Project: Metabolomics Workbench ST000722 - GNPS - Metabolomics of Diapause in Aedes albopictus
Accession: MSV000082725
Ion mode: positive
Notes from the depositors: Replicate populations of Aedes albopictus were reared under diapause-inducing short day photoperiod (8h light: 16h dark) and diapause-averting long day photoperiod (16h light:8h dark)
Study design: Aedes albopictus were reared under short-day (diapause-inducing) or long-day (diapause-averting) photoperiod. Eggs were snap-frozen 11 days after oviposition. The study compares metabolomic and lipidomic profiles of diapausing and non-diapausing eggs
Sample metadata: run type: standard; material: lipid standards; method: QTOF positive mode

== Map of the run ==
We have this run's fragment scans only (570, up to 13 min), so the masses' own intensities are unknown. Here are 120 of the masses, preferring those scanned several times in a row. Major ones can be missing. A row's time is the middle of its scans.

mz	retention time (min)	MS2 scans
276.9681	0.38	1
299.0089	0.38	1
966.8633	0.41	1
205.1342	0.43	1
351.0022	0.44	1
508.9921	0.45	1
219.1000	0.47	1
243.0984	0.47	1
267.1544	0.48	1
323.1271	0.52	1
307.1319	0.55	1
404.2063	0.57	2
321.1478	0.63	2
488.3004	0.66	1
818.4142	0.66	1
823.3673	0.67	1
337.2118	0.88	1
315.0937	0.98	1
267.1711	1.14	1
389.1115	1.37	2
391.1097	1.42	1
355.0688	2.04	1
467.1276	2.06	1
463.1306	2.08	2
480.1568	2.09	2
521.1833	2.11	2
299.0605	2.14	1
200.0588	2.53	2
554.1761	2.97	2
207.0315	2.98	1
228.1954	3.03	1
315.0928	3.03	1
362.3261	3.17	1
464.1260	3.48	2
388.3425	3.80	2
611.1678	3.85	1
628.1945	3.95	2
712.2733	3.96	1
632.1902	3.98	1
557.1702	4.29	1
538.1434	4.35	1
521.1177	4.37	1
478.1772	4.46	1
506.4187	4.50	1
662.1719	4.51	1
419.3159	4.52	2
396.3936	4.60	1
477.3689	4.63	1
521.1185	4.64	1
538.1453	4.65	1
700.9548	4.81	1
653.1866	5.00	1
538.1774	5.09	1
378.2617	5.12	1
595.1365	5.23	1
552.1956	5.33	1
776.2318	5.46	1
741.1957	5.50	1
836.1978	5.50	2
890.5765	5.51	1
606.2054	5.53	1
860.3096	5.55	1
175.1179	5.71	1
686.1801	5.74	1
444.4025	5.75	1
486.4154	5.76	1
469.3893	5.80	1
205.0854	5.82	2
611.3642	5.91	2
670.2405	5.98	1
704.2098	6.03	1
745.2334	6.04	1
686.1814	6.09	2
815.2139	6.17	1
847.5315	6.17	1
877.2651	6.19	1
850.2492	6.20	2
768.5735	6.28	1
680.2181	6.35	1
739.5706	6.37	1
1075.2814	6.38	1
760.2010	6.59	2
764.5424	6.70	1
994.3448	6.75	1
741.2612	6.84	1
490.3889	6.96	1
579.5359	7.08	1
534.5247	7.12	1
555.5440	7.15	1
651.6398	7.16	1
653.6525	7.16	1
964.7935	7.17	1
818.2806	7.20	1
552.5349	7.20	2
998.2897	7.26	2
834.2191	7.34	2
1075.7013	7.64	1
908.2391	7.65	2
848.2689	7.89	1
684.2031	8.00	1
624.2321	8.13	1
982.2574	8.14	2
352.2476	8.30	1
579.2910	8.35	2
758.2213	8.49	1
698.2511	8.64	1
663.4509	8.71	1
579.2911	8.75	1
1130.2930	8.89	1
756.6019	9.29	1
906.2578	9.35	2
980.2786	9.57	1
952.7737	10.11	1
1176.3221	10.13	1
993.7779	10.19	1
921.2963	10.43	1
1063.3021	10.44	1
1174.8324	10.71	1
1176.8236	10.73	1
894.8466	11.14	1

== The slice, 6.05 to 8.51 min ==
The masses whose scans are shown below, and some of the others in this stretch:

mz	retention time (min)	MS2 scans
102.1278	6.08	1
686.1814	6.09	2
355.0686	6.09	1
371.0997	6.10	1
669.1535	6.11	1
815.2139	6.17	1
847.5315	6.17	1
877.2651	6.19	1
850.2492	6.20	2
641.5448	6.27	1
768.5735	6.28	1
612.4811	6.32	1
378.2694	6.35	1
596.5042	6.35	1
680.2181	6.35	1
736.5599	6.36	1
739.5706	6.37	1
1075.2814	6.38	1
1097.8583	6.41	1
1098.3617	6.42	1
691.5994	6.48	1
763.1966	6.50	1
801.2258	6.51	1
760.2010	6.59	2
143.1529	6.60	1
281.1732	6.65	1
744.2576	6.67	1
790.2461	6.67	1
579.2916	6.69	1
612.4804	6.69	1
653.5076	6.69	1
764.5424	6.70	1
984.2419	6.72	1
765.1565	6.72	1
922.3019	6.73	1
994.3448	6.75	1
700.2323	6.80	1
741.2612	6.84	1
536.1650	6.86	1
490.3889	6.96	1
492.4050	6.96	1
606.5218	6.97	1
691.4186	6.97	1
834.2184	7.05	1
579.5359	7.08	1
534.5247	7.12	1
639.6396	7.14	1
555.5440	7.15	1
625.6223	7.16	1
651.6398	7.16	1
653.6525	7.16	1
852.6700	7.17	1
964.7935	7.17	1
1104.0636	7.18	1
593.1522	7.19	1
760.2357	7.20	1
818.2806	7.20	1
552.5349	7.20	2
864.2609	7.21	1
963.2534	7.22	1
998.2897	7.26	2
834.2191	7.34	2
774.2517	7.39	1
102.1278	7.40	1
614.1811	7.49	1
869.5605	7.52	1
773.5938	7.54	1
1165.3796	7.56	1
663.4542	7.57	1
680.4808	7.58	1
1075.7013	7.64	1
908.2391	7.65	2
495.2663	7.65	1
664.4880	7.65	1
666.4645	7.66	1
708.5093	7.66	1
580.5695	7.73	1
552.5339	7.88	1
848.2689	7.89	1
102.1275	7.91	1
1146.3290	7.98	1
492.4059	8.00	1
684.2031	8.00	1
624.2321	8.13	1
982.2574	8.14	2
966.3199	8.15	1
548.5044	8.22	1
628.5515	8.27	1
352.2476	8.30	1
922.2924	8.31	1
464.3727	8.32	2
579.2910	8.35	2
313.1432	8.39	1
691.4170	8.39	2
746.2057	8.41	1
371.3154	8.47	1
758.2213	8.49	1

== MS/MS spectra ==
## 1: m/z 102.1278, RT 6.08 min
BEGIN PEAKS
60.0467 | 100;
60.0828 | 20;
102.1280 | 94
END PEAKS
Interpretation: Best ion formula, uncertain: C6H16N+.

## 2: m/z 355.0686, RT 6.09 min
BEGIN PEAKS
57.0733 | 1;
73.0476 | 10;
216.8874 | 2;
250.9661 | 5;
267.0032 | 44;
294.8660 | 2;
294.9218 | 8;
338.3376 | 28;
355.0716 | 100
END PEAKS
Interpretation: Likely siloxane background ion. (p = 0.95)

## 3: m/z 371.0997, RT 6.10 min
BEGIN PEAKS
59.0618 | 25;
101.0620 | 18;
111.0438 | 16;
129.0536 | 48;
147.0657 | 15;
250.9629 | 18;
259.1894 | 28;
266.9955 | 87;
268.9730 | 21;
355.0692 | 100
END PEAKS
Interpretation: Likely siloxane background ion. (p = 0.95)

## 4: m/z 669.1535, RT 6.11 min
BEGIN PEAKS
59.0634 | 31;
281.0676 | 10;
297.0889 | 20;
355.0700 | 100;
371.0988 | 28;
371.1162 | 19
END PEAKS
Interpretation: Likely siloxane background ion. (p = 0.95)

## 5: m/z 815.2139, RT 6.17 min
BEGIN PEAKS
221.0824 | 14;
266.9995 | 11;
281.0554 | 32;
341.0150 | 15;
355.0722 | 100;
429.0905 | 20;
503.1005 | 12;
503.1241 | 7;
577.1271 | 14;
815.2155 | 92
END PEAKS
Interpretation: Likely siloxane background ion. (p = 0.95)

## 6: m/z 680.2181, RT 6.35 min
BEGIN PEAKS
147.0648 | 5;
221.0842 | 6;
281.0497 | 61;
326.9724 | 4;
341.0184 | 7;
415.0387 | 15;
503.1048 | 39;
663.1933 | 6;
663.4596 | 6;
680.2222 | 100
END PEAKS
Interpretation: Likely siloxane background ion. (p = 0.95)

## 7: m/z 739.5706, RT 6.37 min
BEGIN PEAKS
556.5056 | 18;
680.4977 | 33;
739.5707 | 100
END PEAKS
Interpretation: Ion C40H81N2NaO6P+, likely [M+Na]+ of C40H81N2O6P; structure open. (p = 0.89).
Peak assignments:
680.4977 C37H72NNaO6P+
739.5707 precursor

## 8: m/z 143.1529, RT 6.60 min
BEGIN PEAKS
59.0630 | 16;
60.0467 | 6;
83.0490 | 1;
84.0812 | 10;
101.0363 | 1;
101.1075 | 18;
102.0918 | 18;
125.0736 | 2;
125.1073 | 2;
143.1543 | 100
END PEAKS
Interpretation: Ion C8H19N2+, likely [M+H]+ of C8H18N2; structure open.

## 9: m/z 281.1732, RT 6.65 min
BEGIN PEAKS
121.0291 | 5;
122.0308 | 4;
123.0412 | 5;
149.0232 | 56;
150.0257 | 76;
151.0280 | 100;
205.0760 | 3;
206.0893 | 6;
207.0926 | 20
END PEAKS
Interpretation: Best ion formula, uncertain: C16H25O4+. The call may need more than this one scan. Much of the strong signal is not assigned to this ion.

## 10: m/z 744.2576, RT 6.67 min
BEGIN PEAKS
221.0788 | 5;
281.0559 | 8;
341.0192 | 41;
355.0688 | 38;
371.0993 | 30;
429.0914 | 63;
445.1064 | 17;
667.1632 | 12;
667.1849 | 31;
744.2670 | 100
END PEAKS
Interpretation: Likely siloxane background ion. (p = 0.95)

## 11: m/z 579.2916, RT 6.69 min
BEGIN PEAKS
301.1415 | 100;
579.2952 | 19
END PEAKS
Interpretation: Best ion formula, uncertain: C32H44NaO8+. (p = 0.80)

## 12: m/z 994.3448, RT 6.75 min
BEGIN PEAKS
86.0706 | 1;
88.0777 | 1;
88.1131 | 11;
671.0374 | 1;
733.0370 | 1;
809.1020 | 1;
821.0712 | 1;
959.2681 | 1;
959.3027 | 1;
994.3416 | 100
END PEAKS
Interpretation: Low-mass fragments fit 88.1131 C5H14N+, 86.0706 C3H8N3+.

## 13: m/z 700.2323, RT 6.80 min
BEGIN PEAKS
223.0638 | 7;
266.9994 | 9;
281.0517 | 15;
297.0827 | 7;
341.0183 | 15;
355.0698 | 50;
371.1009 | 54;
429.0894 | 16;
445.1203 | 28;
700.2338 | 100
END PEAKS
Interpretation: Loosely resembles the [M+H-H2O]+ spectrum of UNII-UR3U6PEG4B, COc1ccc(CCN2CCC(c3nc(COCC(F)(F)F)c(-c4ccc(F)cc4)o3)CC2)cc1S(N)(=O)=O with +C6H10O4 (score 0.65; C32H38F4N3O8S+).

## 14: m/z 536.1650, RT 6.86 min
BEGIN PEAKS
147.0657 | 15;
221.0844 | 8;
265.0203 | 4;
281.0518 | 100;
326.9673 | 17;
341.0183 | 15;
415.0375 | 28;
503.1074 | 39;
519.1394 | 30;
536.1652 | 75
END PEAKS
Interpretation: Likely siloxane background ion. (p = 0.95)

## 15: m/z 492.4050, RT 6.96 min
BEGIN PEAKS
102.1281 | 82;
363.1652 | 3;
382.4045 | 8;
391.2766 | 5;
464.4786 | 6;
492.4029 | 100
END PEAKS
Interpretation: Ranked ion formulas (unconfirmed): C30H54NO4+ 0.56. If right, neutral C30H53NO4, [M+H]+. Low-mass fragments fit 102.1281 C6H16N+.

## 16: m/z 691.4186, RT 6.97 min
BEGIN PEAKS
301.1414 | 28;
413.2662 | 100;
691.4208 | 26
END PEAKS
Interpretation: Best ion formula, uncertain: C40H60NaO8+. This scan alone may not settle the call. (p = 0.79)

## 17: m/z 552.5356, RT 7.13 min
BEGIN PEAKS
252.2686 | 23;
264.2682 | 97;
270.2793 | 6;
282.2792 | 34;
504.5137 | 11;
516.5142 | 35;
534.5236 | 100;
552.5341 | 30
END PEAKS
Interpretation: ceramide; Cer 18:1;O2/17:0; C35H69NO3; [M+H]+. Double-bond positions are not determined.
Peak assignments:
252.2686 C17H34N+
264.2682 C18H34N+
270.2793 C17H36NO+
282.2792 C18H36NO+
504.5137 C34H66NO+
516.5142 C35H66NO+
534.5236 C35H68NO2+
552.5341 precursor

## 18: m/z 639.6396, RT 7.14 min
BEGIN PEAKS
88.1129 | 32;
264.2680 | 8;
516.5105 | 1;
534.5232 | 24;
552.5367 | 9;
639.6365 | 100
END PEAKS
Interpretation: Ranked ion formulas (unconfirmed): C40H83N2O3+ 0.40. Low-mass fragments fit 88.1129 C5H14N+.

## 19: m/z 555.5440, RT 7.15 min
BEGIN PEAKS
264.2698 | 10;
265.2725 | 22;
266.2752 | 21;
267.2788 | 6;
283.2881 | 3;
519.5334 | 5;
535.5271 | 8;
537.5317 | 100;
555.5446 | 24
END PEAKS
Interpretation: Ranked ion formulas (unconfirmed): C34H71N2O3+ 0.90. If right, neutral C34H70N2O3, [M+H]+. If C34H71N2O3+: assigned ions: 537.5317 C34H69N2O2+, 264.2698 C18H34N+. Losses from the precursor: H2O to 537.5317.

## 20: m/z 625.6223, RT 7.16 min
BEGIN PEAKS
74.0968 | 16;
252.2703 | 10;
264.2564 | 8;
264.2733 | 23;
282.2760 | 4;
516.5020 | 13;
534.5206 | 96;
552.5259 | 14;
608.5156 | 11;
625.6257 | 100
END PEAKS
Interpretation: Ranked ion formulas (unconfirmed): C39H81N2O3+ 0.11. Low-mass fragments fit 74.0968 C4H12N+.

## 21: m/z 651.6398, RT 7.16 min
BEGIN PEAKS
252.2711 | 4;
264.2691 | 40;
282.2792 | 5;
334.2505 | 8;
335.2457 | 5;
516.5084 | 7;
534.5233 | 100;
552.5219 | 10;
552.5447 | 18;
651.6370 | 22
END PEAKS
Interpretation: Probably Cer 41:2;O2, C41H79NO3, as [M+NH4]+. (p = 0.87).
Peak assignments:
264.2691 C18H34N+
282.2792 C18H36NO+
534.5233 C35H68NO2+
651.6370 precursor

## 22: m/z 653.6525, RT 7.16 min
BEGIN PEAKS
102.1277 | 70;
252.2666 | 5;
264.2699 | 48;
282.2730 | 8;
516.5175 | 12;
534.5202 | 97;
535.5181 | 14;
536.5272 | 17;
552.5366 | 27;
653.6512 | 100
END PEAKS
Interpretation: Ranked ion formulas (unconfirmed): C41H85N2O3+ 0.22. Low-mass fragments fit 102.1277 C6H16N+.

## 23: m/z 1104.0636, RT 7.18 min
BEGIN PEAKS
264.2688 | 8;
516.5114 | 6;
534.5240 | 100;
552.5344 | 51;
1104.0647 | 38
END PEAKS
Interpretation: Appears at about the same time as scan 17, and the two masses fit one molecule, C35H69NO3, as [M+H]+ there and [2M+H]+ here. So this ion is probably C70H139N2O6+.

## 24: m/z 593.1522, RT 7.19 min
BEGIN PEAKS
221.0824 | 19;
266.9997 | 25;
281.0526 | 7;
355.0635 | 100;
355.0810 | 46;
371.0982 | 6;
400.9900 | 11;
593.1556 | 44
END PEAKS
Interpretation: Likely siloxane background ion. (p = 0.95)

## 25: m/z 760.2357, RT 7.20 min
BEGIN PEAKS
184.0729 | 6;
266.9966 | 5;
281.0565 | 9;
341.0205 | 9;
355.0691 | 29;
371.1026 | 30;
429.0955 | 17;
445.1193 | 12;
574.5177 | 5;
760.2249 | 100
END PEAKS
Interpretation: Likely siloxane background ion. This scan alone may not settle the call. (p = 0.93)

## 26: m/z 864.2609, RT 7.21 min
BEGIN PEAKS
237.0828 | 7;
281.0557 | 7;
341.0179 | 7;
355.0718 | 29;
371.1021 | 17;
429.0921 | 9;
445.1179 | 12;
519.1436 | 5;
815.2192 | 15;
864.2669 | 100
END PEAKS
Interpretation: Likely siloxane background ion. (p = 0.95)

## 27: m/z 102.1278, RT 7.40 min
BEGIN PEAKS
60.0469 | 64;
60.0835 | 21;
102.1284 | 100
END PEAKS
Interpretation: Best ion formula, uncertain: C6H16N+.

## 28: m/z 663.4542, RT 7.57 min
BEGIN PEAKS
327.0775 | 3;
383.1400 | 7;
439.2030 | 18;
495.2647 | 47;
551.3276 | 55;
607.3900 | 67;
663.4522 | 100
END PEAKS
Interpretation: Tris(2,4-di-tert-butylphenyl)phosphate, C42H63O4P, [M+H]+, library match (level 2). SMILES CC(C)(C)c1ccc(OP(=O)(Oc2ccc(C(C)(C)C)cc2C(C)(C)C)Oc2ccc(C(C)(C)C)cc2C(C)(C)C)c(C(C)(C)C)c1.
Peak assignments:
383.1400 C22H24O4P+
439.2030 C26H32O4P+
495.2647 C30H40O4P+
551.3276 C34H48O4P+
607.3900 C38H56O4P+
663.4522 precursor

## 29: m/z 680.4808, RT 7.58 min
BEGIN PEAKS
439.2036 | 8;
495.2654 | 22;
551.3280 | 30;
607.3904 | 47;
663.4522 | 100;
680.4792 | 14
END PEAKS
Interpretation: Appears at about the same time as scan 28, and the two masses fit one molecule, C42H63O4P, as [M+H]+ there and [M+NH4]+ here. Likely Tris(2,4-di-tert-butylphenyl)phosphate, CC(C)(C)c1ccc(OP(=O)(Oc2ccc(C(C)(C)C)cc2C(C)(C)C)Oc2ccc(C(C)(C)C)cc2C(C)(C)C)c(C(C)(C)C)c1 (C42H63O4P, [M+NH4]+). (p = 0.73).
Possible structures for C42H63O4P [M+NH4]+ (probability):
Tris(2,4-di-tert-butylphenyl)phosphate, CC(C)(C)c1ccc(OP(=O)(Oc2ccc(C(C)(C)C)cc2C(C)(C)C)Oc2ccc(C(C)(C)C)cc2C(C)(C)C)c(C(C)(C)C)c1 (73%)
tris(3,5-ditert-butylphenyl) phosphate, CC(C)(C)c1cc(OP(=O)(Oc2cc(C(C)(C)C)cc(C(C)(C)C)c2)Oc2cc(C(C)(C)C)cc(C(C)(C)C)c2)cc(C(C)(C)C)c1 (4%)
other (23%)
Peak assignments:
439.2036 C26H32O4P+
495.2654 C30H40O4P+
551.3280 C34H48O4P+
607.3904 C38H56O4P+
663.4522 C42H64O4P+
680.4792 precursor

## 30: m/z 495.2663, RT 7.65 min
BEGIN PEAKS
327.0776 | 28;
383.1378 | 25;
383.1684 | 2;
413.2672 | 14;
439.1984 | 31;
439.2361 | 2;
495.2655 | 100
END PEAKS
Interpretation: Ion formula C30H40O4P+; adduct and structure open. (p = 1.00).
Peak assignments:
327.0776 C18H16O4P+
383.1378 C22H24O4P+
439.2361 C27H36O3P+
495.2655 precursor

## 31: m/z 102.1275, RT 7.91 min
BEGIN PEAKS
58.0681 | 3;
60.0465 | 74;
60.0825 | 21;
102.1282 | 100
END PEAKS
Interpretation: Best ion formula, uncertain: C6H16N+.

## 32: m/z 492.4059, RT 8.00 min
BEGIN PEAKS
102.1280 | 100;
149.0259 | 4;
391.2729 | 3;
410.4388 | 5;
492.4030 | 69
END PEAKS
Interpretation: Best ion formula, uncertain: C30H54NO4+. (p = 0.81)

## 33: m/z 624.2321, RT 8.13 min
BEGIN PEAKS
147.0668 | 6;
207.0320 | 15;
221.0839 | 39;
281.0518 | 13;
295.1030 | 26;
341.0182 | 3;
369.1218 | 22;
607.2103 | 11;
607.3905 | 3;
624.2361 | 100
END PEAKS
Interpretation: Likely siloxane background ion. (p = 0.95)

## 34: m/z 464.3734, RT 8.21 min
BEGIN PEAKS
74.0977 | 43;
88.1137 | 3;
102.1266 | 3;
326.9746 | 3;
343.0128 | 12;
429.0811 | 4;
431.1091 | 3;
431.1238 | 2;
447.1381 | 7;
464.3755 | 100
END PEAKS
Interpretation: Ranked ion formulas (unconfirmed): C28H50NO4+ 0.14. Low-mass fragments fit 102.1266 C6H16N+, 74.0977 C4H12N+.

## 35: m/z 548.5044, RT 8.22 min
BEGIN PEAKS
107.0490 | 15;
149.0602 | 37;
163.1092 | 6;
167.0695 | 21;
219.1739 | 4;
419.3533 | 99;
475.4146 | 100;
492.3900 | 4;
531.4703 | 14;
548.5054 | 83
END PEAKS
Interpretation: [M+NH4]+ of C35H62O3; probably Irganox 1076, CCCCCCCCCCCCCCCCCCOC(=O)CCc1cc(C(C)(C)C)c(O)c(C(C)(C)C)c1 or a near isomer. (p = 0.81).
Peak assignments:
107.0490 C7H7O+
149.0602 C9H9O2+
167.0695 C9H11O3+
419.3533 C27H47O3+
475.4146 C31H55O3+
548.5054 precursor

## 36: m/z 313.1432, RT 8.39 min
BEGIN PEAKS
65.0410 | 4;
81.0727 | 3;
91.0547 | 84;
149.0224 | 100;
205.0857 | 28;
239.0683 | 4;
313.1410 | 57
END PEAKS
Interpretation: [M+H]+ of C19H20O4; probably Benzyl butyl phthalate, CCCCOC(=O)c1ccccc1C(=O)OCc1ccccc1 or a near isomer. (p = 0.81).
Possible structures for C19H20O4 [M+H]+ (probability):
Benzyl butyl phthalate, CCCCOC(=O)c1ccccc1C(=O)OCc1ccccc1 (45%)
other (55%)
Peak assignments:
91.0547 C7H7+
149.0224 C8H5O3+
205.0857 C12H13O3+
313.1410 precursor

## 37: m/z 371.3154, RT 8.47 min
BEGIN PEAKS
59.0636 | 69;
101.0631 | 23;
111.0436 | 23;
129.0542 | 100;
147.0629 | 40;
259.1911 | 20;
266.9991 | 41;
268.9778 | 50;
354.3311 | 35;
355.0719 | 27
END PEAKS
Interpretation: Unknown.

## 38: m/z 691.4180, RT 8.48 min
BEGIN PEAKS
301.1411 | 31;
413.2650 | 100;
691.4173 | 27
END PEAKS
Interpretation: Best ion formula, uncertain: C40H60NaO8+. This scan alone may not settle the call. (p = 0.72).
Peak assignments:
413.2650 C24H38NaO4+
691.4173 precursor

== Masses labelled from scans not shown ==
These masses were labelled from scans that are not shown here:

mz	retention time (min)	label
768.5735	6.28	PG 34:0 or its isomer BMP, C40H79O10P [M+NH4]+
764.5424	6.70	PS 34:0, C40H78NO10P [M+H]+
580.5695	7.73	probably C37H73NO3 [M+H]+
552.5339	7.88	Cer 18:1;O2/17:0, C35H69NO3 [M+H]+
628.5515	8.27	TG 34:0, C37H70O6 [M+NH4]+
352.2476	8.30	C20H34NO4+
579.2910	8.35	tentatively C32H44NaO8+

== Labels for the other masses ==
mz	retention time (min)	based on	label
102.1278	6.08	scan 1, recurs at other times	tentatively C6H16N+ (perhaps background, or a peak's tail)
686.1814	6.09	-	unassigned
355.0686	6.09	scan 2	probably a siloxane background ion
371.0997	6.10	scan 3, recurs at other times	probably a siloxane background ion (perhaps background, or a peak's tail)
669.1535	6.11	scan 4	probably a siloxane background ion
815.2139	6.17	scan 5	probably a siloxane background ion
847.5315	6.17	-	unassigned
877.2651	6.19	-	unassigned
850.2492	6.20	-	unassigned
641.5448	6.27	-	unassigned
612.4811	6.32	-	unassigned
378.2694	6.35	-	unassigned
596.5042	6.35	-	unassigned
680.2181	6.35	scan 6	probably a siloxane background ion
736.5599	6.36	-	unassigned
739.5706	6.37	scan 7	probably C40H81N2O6P [M+Na]+
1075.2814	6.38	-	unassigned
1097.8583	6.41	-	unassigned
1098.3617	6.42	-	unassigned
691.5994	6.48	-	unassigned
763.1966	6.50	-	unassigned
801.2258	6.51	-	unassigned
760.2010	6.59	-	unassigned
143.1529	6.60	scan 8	probably C8H18N2 [M+H]+
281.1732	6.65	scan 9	tentatively C16H25O4+ (the spectrum may be mixed)
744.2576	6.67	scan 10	probably a siloxane background ion
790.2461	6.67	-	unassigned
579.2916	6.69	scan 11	tentatively C32H44NaO8+
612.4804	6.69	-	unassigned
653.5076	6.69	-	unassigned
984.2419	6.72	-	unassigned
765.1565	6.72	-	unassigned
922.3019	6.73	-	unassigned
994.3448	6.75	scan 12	unassigned
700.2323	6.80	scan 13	unassigned
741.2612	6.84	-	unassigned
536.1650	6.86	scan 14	probably a siloxane background ion
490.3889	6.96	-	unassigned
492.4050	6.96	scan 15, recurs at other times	unassigned (perhaps background, or a peak's tail)
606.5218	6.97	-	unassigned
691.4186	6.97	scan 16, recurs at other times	tentatively C40H60NaO8+ (perhaps background, or a peak's tail)
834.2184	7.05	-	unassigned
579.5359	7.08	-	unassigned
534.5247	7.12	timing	probably [M+H-H2O]+ of the molecule that gives 552.5349 (Cer 18:1;O2/17:0)
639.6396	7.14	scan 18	unassigned
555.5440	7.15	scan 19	unassigned
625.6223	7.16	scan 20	unassigned
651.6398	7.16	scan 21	likely Cer 41:2;O2, C41H79NO3 [M+NH4]+
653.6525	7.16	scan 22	unassigned
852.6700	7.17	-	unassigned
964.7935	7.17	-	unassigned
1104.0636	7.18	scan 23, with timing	probably [2M+H]+ of the molecule that gives 552.5349 (Cer 18:1;O2/17:0)
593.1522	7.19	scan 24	probably a siloxane background ion
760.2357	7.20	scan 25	probably a siloxane background ion
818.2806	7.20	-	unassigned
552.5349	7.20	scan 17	Cer 18:1;O2/17:0, C35H69NO3 [M+H]+
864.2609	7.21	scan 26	probably a siloxane background ion
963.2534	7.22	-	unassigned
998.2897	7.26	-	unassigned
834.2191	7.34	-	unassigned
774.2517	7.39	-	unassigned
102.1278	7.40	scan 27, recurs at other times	tentatively C6H16N+ (perhaps background, or a peak's tail)
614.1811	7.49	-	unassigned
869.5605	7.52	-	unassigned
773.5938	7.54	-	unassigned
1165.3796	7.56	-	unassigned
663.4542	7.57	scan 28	putatively Tris(2,4-di-tert-butylphenyl)phosphate, C42H63O4P [M+H]+, usually a lab contaminant
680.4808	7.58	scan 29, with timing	probably [M+NH4]+ of the molecule that gives 663.4542 (putatively Tris(2,4-di-tert-butylphenyl)phosphate), usually a lab contaminant
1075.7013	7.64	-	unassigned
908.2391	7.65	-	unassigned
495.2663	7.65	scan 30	C30H40O4P+
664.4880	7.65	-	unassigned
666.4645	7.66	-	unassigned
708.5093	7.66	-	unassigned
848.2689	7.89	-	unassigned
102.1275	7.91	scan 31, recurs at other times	tentatively C6H16N+ (perhaps background, or a peak's tail)
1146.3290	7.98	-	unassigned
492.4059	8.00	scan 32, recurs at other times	tentatively C30H54NO4+ (perhaps background, or a peak's tail)
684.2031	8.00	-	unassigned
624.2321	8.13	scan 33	probably a siloxane background ion
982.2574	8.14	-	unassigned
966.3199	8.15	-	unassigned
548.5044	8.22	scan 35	likely Irganox 1076 or an isomer, C35H62O3 [M+NH4]+, usually a lab contaminant
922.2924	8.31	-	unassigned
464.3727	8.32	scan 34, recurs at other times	unassigned (perhaps background, or a peak's tail)
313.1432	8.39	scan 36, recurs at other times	likely Benzyl butyl phthalate or an isomer, C19H20O4 [M+H]+, usually a lab contaminant (perhaps background, or a peak's tail)
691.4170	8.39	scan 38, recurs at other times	tentatively C40H60NaO8+ (perhaps background, or a peak's tail)
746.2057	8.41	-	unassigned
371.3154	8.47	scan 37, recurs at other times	unassigned (perhaps background, or a peak's tail)
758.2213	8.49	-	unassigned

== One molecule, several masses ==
- At 7.20 min, 3 masses probably come from one molecule, Cer 18:1;O2/17:0 (C35H69NO3): 552.5349 [M+H]+, 534.5247 [M+H-H2O]+ and 1104.0636 [2M+H]+.
- At 7.57 min, 2 masses probably come from one molecule, putatively Tris(2,4-di-tert-butylphenyl)phosphate (C42H63O4P), usually a lab contaminant: 663.4542 [M+H]+ and 680.4808 [M+NH4]+.